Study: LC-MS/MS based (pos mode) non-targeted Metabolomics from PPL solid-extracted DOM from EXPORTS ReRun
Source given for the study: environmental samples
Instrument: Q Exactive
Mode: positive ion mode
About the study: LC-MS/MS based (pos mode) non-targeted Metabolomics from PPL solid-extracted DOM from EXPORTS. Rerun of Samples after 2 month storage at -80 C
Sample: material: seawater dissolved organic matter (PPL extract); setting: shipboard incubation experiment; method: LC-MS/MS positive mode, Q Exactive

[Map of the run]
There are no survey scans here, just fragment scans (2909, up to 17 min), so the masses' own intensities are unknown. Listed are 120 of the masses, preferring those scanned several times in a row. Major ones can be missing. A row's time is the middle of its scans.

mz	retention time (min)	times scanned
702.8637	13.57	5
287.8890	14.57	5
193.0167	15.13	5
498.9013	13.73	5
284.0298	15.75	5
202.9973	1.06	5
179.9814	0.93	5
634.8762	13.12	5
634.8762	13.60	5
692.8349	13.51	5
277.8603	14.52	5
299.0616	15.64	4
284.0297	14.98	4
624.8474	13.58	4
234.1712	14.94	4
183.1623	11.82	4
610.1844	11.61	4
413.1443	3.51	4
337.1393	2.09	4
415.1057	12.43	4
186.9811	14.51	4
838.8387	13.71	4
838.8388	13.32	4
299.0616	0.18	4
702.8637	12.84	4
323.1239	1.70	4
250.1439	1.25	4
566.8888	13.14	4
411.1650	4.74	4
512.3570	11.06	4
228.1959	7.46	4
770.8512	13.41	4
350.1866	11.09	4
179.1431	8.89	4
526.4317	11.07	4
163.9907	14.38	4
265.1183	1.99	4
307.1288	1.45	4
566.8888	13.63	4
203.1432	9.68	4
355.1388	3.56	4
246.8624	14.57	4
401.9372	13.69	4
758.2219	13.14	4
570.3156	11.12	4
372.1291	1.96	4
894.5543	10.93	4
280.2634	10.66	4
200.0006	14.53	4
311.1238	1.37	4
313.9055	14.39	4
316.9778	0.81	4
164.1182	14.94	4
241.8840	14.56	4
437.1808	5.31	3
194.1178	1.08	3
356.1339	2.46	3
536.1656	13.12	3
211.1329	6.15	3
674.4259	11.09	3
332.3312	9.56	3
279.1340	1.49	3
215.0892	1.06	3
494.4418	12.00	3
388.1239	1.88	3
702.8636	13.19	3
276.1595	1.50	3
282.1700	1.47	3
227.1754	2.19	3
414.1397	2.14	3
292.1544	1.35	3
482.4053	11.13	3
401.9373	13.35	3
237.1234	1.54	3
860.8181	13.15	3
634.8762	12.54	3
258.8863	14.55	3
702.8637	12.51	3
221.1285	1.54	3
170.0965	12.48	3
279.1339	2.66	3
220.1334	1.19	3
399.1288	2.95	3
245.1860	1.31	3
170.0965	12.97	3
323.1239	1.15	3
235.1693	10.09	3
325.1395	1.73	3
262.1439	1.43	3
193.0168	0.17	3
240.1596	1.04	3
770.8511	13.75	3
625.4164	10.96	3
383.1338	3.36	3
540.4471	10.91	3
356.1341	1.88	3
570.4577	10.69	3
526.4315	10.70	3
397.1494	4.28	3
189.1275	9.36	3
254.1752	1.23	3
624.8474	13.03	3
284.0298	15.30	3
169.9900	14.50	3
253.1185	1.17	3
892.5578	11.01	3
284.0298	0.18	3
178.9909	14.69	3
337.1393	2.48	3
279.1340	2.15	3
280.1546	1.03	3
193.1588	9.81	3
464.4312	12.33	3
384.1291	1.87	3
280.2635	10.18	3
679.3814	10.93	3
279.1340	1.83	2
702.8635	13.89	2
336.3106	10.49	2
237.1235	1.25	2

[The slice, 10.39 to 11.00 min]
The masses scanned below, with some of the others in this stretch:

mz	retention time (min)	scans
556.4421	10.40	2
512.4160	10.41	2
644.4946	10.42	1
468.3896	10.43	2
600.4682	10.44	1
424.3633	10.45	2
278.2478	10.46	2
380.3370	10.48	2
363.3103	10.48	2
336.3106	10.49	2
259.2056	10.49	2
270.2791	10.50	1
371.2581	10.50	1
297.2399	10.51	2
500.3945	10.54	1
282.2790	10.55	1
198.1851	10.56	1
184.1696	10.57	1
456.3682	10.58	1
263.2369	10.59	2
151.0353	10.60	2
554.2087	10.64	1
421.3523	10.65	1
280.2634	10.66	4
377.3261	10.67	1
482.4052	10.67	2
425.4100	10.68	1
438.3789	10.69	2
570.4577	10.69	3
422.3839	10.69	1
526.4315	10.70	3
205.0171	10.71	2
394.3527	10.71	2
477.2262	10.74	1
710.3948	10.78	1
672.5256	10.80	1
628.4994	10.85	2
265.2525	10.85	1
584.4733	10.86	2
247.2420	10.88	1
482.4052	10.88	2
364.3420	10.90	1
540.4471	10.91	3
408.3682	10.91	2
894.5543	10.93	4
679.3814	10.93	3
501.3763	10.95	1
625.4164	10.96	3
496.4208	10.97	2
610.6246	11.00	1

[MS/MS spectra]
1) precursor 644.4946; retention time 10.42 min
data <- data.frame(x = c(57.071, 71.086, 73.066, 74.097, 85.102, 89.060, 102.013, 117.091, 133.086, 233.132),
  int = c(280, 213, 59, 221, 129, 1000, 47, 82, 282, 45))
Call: The ion is C32H70NO11+. Confidence 0.99. Likely class: Organooxygen compounds.
Annotated peaks:
- 57.071: C4H9+
- 71.086: C5H11+
- 73.066: C4H9O+
- 85.102: C6H13+
- 89.060: C4H9O2+
- 117.091: C6H13O2+
- 133.086: C6H13O3+

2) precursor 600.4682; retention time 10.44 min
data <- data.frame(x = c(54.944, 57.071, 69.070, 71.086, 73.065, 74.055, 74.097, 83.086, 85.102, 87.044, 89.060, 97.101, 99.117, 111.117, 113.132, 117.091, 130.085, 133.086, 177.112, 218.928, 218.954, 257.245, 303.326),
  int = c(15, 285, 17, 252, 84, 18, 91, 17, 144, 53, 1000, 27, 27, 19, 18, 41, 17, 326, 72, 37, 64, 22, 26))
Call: The ion is C30H66NO10+. Confidence 1.00.
Annotated peaks:
- 57.071: C4H9+
- 71.086: C5H11+
- 73.065: C4H9O+
- 85.102: C6H13+
- 87.044: C4H7O2+
- 89.060: C4H9O2+
- 117.091: C6H13O2+
- 133.086: C6H13O3+
- 177.112: C8H17O4+

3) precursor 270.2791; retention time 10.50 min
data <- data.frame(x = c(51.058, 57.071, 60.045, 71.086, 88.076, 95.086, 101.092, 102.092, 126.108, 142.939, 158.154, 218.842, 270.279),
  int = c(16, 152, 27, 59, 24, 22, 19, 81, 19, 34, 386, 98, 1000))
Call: C17H36NO+; most likely C17H35NO as [M+H]+. No structure assigned. Confidence 0.96.
Chance of each structure for C17H35NO [M+H]+:
- N-(2-ethylhexyl)-3,5,5-trimethylhexanamide, CCCCC(CC)CNC(=O)CC(C)CC(C)(C)C, p=0.14
- CCCCCCCCNC(=O)CC(C)CC(C)(C)C (in silico), p=0.03
- other, p=0.83
Annotated peaks:
- 57.071: C4H9+
- 60.045: C2H6NO+
- 71.086: C5H11+
- 88.076: C4H10NO+
- 95.086: C7H11+
- 102.092: C5H12NO+
- 158.154: C9H20NO+
- 270.279: C17H36NO+ precursor

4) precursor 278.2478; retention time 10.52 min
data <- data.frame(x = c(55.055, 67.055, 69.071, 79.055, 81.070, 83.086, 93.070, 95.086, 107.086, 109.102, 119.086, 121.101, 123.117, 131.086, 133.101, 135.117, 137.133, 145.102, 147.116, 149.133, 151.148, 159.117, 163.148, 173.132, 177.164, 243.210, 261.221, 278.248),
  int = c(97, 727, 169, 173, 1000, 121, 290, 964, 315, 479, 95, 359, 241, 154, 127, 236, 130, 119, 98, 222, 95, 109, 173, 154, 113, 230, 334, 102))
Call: The ion is C18H32NO+. Confidence 0.98. Likely class: Fatty Acyls.
Annotated peaks:
- 55.055: C4H7+
- 67.055: C5H7+
- 69.071: C5H9+
- 79.055: C6H7+
- 81.070: C6H9+
- 83.086: C6H11+
- 93.070: C7H9+
- 95.086: C7H11+
- 107.086: C8H11+
- 109.102: C8H13+
- 119.086: C9H11+
- 121.101: C9H13+
- 123.117: C9H15+
- 131.086: C10H11+
- 133.101: C10H13+
- 135.117: C10H15+
- 137.133: C10H17+
- 145.102: C11H13+
- 147.116: C11H15+
- 149.133: C11H17+
- 151.148: C11H19+
- 163.148: C12H19+
- 177.164: C13H21+
- 261.221: C18H29O+ (NH3 lost)
- 278.248: C18H32NO+ precursor

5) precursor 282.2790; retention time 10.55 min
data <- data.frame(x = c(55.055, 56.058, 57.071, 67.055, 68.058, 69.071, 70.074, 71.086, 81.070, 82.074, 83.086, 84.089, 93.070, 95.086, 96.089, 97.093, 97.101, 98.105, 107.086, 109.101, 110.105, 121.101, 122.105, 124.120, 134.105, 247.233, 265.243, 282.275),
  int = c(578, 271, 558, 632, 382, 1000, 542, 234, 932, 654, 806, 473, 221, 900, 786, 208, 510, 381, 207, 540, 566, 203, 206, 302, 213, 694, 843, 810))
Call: By mass alone: 109.101 C8H13+, 97.101 C7H13+, 95.086 C7H11+, 83.086 C6H11+, 81.070 C6H9+.

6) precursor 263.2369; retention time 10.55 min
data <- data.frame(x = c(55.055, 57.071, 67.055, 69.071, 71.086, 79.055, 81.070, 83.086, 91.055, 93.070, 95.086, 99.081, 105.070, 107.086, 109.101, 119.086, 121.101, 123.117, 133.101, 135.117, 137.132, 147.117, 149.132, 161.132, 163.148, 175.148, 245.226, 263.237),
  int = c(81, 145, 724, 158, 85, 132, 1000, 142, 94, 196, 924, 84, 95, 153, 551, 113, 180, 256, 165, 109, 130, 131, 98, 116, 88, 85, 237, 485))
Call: The ion is C18H31O+. Confidence 1.00. Likely class: Fatty Acyls.
Annotated peaks:
- 55.055: C4H7+
- 57.071: C4H9+
- 67.055: C5H7+
- 69.071: C5H9+
- 71.086: C5H11+
- 79.055: C6H7+
- 81.070: C6H9+
- 83.086: C6H11+
- 91.055: C7H7+
- 93.070: C7H9+
- 95.086: C7H11+
- 99.081: C6H11O+
- 105.070: C8H9+
- 107.086: C8H11+
- 109.101: C8H13+
- 119.086: C9H11+
- 121.101: C9H13+
- 123.117: C9H15+
- 133.101: C10H13+
- 135.117: C10H15+
- 137.132: C10H17+
- 147.117: C11H15+
- 149.132: C11H17+
- 161.132: C12H17+
- 163.148: C12H19+
- 175.148: C13H19+ (C5H12O lost)
- 245.226: C18H29+ (H2O lost)
- 263.237: C18H31O+ precursor

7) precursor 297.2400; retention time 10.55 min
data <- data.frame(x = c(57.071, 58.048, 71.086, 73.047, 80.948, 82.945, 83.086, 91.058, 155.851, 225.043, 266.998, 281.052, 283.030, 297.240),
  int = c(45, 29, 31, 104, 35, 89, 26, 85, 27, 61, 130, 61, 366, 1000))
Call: Reads as siloxane background ion. Confidence 0.95.

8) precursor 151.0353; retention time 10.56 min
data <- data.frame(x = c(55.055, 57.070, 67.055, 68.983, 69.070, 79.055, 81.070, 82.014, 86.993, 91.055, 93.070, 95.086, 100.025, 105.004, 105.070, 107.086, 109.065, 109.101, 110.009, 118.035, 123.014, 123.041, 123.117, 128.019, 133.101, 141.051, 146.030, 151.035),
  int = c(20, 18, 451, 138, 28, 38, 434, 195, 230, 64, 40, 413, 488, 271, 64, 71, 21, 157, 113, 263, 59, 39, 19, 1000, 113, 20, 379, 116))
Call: By mass alone: 67.055 C5H7+.

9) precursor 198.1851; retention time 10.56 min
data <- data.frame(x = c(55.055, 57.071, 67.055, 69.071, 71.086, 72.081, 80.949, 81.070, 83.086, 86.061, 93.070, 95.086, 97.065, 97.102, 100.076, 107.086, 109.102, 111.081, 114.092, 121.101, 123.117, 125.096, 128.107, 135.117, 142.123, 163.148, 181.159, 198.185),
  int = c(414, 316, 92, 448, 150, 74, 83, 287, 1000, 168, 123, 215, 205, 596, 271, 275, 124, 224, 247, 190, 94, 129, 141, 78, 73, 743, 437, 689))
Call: The ion is C12H24NO+. Confidence 1.00. Likely class: Fatty Acyls.
Annotated peaks:
- 55.055: C4H7+
- 57.071: C4H9+
- 67.055: C5H7+
- 69.071: C5H9+
- 71.086: C5H11+
- 72.081: C4H10N+
- 81.070: C6H9+
- 83.086: C6H11+
- 86.061: C4H8NO+
- 93.070: C7H9+
- 95.086: C7H11+
- 97.065: C6H9O+
- 97.102: C7H13+
- 100.076: C5H10NO+ (C7H14 lost)
- 107.086: C8H11+
- 109.102: C8H13+ (C4H11NO lost)
- 111.081: C7H11O+ (C5H13N lost)
- 114.092: C6H12NO+ (C6H12 lost)
- 121.101: C9H13+
- 123.117: C9H15+ (C3H9NO lost)
- 125.096: C8H13O+ (C4H11N lost)
- 128.107: C7H14NO+ (C5H10 lost)
- 135.117: C10H15+
- 142.123: C8H16NO+ (C4H8 lost)
- 163.148: C12H19+ (H2O + NH3 lost)
- 181.159: C12H21O+ (NH3 lost)
- 198.185: C12H24NO+ precursor

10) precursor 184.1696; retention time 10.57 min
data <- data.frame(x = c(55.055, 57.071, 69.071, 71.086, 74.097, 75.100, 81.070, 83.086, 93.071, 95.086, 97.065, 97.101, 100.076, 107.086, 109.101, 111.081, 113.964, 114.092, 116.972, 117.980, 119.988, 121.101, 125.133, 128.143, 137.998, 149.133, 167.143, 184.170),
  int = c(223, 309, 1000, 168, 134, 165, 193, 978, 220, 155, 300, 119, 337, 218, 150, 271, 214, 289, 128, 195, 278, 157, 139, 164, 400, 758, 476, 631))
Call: The ion is C11H22NO+. Confidence 0.99.
Chance of each structure for C11H23NO2 [M+H-H2O]+:
- 3-hydroxyundecanamide, CCCCCCCCC(O)CC(N)=O, p=0.23
- other, p=0.77
Annotated peaks:
- 55.055: C4H7+
- 57.071: C4H9+
- 69.071: C5H9+
- 71.086: C5H11+
- 74.097: C4H12N+
- 81.070: C6H9+
- 83.086: C6H11+
- 93.071: C7H9+
- 95.086: C7H11+ (C4H11NO lost)
- 97.065: C6H9O+ (C5H13N lost)
- 97.101: C7H13+ (C4H9NO lost)
- 100.076: C5H10NO+ (C6H12 lost)
- 107.086: C8H11+
- 109.101: C8H13+ (C3H9NO lost)
- 111.081: C7H11O+ (C4H11N lost)
- 114.092: C6H12NO+ (C5H10 lost)
- 121.101: C9H13+
- 125.133: C9H17+ (C2H5NO lost)
- 128.143: C8H18N+ (C3H4O lost)
- 149.133: C11H17+ (H2O + NH3 lost)
- 167.143: C11H19O+ (NH3 lost)
- 184.170: C11H22NO+ precursor

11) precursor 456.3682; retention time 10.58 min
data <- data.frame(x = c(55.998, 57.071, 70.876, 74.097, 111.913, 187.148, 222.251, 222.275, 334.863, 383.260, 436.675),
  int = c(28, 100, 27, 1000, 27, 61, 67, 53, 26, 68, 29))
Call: Formula candidates: C26H50NO5+ 0.27. By mass alone: 74.097 C4H12N+.

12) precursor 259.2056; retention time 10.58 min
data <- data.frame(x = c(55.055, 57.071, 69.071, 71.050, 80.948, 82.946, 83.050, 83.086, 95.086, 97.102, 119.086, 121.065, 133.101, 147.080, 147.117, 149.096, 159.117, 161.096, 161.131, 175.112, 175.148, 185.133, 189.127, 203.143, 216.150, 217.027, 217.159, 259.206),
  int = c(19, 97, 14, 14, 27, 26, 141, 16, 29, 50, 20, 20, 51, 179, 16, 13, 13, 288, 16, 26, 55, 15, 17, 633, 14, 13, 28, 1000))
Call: The ion is C18H27O+. Confidence 0.99.
Annotated peaks:
- 57.071: C4H9+
- 83.050: C5H7O+
- 95.086: C7H11+
- 97.102: C7H13+
- 133.101: C10H13+
- 147.080: C10H11O+
- 161.096: C11H13O+ (C7H14 lost)
- 175.112: C12H15O+ (C6H12 lost)
- 175.148: C13H19+ (C5H8O lost)
- 203.143: C14H19O+ (C4H8 lost)
- 217.159: C15H21O+ (C3H6 lost)
- 259.206: C18H27O+ precursor

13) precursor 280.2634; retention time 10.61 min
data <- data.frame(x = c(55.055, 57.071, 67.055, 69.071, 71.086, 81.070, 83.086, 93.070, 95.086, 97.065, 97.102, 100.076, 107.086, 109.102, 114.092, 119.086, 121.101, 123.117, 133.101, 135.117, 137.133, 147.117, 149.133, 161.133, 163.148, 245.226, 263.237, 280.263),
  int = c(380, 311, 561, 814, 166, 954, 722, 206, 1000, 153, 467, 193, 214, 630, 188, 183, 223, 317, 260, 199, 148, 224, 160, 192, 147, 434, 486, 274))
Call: Tentatively the lipid FA 18:2 amide (C18H33NO, [M+H]+). Confidence 0.66.
Annotated peaks:
- 55.055: C4H7+
- 57.071: C4H9+
- 67.055: C5H7+
- 69.071: C5H9+
- 71.086: C5H11+
- 81.070: C6H9+
- 83.086: C6H11+
- 93.070: C7H9+
- 95.086: C7H11+
- 97.065: C6H9O+
- 97.102: C7H13+
- 100.076: C5H10NO+
- 107.086: C8H11+
- 109.102: C8H13+
- 114.092: C6H12NO+
- 119.086: C9H11+
- 121.101: C9H13+
- 123.117: C9H15+
- 133.101: C10H13+
- 135.117: C10H15+
- 137.133: C10H17+
- 147.117: C11H15+
- 149.133: C11H17+
- 163.148: C12H19+
- 245.226: C18H29+ (H2O + NH3 lost)
- 263.237: C18H31O+ (NH3 lost)
- 280.263: C18H34NO+ precursor

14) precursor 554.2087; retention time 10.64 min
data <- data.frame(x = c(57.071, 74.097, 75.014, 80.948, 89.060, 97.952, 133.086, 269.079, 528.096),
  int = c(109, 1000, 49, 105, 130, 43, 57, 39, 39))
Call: The ion is C35H33KNO3+. Another ion of the same compound would help confirm this. Confidence 0.95.
Annotated peaks:
- 57.071: C4H9+
- 74.097: C4H12N+

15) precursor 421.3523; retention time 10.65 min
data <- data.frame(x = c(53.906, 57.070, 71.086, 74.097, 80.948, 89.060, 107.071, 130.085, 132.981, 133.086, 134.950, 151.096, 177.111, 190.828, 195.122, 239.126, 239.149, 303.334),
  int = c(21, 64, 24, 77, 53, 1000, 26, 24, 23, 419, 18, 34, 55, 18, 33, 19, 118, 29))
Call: C23H49O6+; most likely C23H48O6 as [M+H]+. No structure assigned. Confidence 0.97.
Chance of each structure for C23H48O6 [M+H]+:
- 2-[2-[2-[2-(2-tridecoxyethoxy)ethoxy]ethoxy]ethoxy]ethanol, CCCCCCCCCCCCCOCCOCCOCCOCCOCCO, p=0.16
- CCCCCCCCCCCC(C)OCCOCCOCCOCCOCCO (in silico), p=0.08
- other, p=0.76
Annotated peaks:
- 57.070: C4H9+

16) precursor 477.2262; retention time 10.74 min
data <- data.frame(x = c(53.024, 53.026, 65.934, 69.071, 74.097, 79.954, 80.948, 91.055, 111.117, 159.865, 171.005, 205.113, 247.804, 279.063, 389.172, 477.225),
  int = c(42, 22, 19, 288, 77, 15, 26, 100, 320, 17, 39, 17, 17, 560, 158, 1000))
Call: [M+Na]+ of C27H34O6; a weak lead is CC(C)C(=O)OCC(C)(C)C(OC(=O)c1ccccc1C(=O)OCc1ccccc1)C(C)C or something close to it. Confidence 0.52.
Annotated peaks:
- 69.071: C5H9+
- 91.055: C7H7+
- 111.117: C8H15+
- 279.063: C15H12NaO4+
- 477.225: C27H34NaO6+ precursor

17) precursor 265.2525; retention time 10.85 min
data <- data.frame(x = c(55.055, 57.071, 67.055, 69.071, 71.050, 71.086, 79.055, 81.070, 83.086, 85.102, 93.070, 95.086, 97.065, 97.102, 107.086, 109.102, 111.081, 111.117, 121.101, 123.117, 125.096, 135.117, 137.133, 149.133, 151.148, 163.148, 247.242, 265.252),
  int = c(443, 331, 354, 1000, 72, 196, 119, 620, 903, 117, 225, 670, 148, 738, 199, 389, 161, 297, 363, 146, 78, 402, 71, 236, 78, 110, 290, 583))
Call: C18H33O+; most likely C18H34O2 as [M+H-H2O]+. No structure assigned. Confidence 0.93. Likely class: Fatty Acyls.
Annotated peaks:
- 55.055: C4H7+
- 57.071: C4H9+
- 67.055: C5H7+
- 69.071: C5H9+
- 71.050: C4H7O+
- 71.086: C5H11+
- 79.055: C6H7+
- 81.070: C6H9+
- 83.086: C6H11+
- 85.102: C6H13+
- 93.070: C7H9+
- 95.086: C7H11+
- 97.065: C6H9O+
- 97.102: C7H13+
- 107.086: C8H11+
- 109.102: C8H13+
- 111.081: C7H11O+
- 111.117: C8H15+
- 121.101: C9H13+
- 123.117: C9H15+
- 125.096: C8H13O+
- 135.117: C10H15+
- 137.133: C10H17+
- 149.133: C11H17+
- 151.148: C11H19+
- 163.148: C12H19+
- 247.242: C18H31+ (H2O lost)
- 265.252: C18H33O+ precursor

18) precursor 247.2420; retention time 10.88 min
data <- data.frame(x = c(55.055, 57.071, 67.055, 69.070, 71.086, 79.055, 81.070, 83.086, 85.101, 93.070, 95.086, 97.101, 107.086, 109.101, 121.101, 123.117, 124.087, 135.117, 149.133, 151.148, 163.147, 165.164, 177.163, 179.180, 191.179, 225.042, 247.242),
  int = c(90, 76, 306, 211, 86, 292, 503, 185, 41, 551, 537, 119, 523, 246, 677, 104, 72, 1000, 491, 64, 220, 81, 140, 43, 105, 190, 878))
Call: Elutes with scan 17, and together they fit one molecule, C18H34O2, as [M+H-H2O]+ there and [M+H-2H2O]+ here. The ion is then C18H31+.
Annotated peaks:
- 55.055: C4H7+
- 57.071: C4H9+
- 67.055: C5H7+
- 69.070: C5H9+
- 71.086: C5H11+
- 79.055: C6H7+
- 81.070: C6H9+
- 83.086: C6H11+
- 85.101: C6H13+
- 93.070: C7H9+
- 95.086: C7H11+
- 97.101: C7H13+
- 107.086: C8H11+
- 109.101: C8H13+
- 121.101: C9H13+
- 123.117: C9H15+
- 135.117: C10H15+
- 149.133: C11H17+ (C7H14 lost)
- 151.148: C11H19+ (C7H12 lost)
- 165.164: C12H21+ (C6H10 lost)
- 179.180: C13H23+ (C5H8 lost)
- 191.179: C14H23+ (C4H8 lost)
- 247.242: C18H31+ precursor

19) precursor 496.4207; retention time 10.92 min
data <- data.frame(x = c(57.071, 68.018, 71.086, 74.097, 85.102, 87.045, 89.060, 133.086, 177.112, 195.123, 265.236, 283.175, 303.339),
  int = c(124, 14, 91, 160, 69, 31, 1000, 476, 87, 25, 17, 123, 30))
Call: C26H58NO7+; most likely C26H54O7 as [M+NH4]+. No structure assigned. Confidence 0.94.
Annotated peaks:
- 57.071: C4H9+
- 71.086: C5H11+
- 85.102: C6H13+
- 283.175: C12H27O7+

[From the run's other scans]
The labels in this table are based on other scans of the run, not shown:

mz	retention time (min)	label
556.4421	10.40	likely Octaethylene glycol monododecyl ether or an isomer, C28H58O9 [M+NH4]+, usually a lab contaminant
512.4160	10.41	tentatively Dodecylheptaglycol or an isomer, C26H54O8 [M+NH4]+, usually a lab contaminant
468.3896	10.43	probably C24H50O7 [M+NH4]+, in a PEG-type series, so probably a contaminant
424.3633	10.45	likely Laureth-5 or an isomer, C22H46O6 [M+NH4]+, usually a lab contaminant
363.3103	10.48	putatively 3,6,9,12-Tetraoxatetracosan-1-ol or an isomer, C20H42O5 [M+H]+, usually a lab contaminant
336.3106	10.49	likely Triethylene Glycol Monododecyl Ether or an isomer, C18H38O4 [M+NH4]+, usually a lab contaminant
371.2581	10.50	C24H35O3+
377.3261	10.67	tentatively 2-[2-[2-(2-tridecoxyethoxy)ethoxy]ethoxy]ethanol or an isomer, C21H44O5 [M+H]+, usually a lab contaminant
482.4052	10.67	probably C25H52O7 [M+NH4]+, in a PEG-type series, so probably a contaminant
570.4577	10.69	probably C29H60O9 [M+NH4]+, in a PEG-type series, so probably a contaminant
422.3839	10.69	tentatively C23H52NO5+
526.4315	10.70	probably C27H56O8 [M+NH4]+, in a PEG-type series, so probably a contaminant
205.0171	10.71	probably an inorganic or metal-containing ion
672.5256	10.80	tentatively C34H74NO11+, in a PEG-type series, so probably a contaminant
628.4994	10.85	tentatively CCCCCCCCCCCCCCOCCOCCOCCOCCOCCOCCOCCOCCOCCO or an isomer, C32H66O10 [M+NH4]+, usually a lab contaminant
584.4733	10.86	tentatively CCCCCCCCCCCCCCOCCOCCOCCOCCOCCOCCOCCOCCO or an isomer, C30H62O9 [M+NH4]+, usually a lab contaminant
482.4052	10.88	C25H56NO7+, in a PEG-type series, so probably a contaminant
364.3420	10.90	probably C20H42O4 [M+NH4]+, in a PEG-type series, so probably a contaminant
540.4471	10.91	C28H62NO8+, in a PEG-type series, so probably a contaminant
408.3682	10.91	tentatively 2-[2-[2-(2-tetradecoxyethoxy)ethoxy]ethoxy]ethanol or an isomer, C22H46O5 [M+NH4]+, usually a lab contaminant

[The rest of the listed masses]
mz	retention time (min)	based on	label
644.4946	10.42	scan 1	C32H70NO11+, in a PEG-type series, so probably a contaminant
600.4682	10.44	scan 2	C30H66NO10+, in a PEG-type series, so probably a contaminant
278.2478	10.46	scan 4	C18H32NO+
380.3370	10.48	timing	probably [M+NH4]+ of the molecule that gives 363.3103 (putatively 3,6,9,12-Tetraoxatetracosan-1-ol or an isomer), usually a lab contaminant
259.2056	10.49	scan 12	C18H27O+
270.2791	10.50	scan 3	probably C17H35NO [M+H]+
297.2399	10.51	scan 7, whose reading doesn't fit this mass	no label
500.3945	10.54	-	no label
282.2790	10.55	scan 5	no label
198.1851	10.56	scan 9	C12H24NO+
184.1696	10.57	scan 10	C11H22NO+
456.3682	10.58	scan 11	no label
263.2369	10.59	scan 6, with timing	probably [M+H-NH3]+ of the molecule that gives 280.2634 (tentatively FA 18:2 amide)
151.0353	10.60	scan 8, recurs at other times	no label (perhaps background, or a peak's tail)
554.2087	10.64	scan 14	probably C35H33KNO3+
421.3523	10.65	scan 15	probably C23H48O6 [M+H]+
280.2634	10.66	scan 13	tentatively FA 18:2 amide, C18H33NO [M+H]+
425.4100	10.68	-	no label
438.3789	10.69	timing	probably [M+NH4]+ of the molecule that gives 421.3523 (C23H48O6)
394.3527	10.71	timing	probably [M+NH4]+ of the molecule that gives 377.3261 (C21H44O5), usually a lab contaminant
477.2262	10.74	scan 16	tentatively CC(C)C(=O)OCC(C)(C)C(OC(=O)c1ccccc1C(=O)OCc1ccccc1)C(C)C or an isomer, C27H34O6 [M+Na]+, usually a lab contaminant
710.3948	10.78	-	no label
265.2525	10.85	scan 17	probably C18H34O2 [M+H-H2O]+
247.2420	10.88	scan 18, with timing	probably [M+H-2H2O]+ of the molecule that gives 265.2525 (C18H34O2)
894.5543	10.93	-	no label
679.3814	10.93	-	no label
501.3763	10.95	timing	probably [M+Na]+ of the molecule that gives 496.4208 (C26H54O7), in a PEG-type series, so probably a contaminant
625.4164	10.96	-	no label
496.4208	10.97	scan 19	probably C26H54O7 [M+NH4]+, in a PEG-type series, so probably a contaminant
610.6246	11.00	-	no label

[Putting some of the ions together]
- At 10.48 min, 2 masses probably come from one molecule, putatively 3,6,9,12-Tetraoxatetracosan-1-ol or an isomer (C20H42O5), usually a lab contaminant: 363.3103 [M+H]+ and 380.3370 [M+NH4]+.
- At 10.65 min, 2 masses probably come from one molecule, C23H48O6: 421.3523 [M+H]+ and 438.3789 [M+NH4]+.
- At 10.66 min, 2 masses probably come from one molecule, tentatively FA 18:2 amide (C18H33NO): 280.2634 [M+H]+ and 263.2369 [M+H-NH3]+.
- At 10.67 min, 2 masses probably come from one molecule, tentatively 2-[2-[2-(2-tridecoxyethoxy)ethoxy]ethoxy]ethanol or an isomer (C21H44O5), usually a lab contaminant: 377.3261 [M+H]+ and 394.3527 [M+NH4]+.
- At 10.85 min, 2 masses probably come from one molecule, C18H34O2: 265.2525 [M+H-H2O]+ and 247.2420 [M+H-2H2O]+.
- At 10.97 min, 2 masses probably come from one molecule, C26H54O7, in a PEG-type series, so probably a contaminant: 496.4208 [M+NH4]+ and 501.3763 [M+Na]+.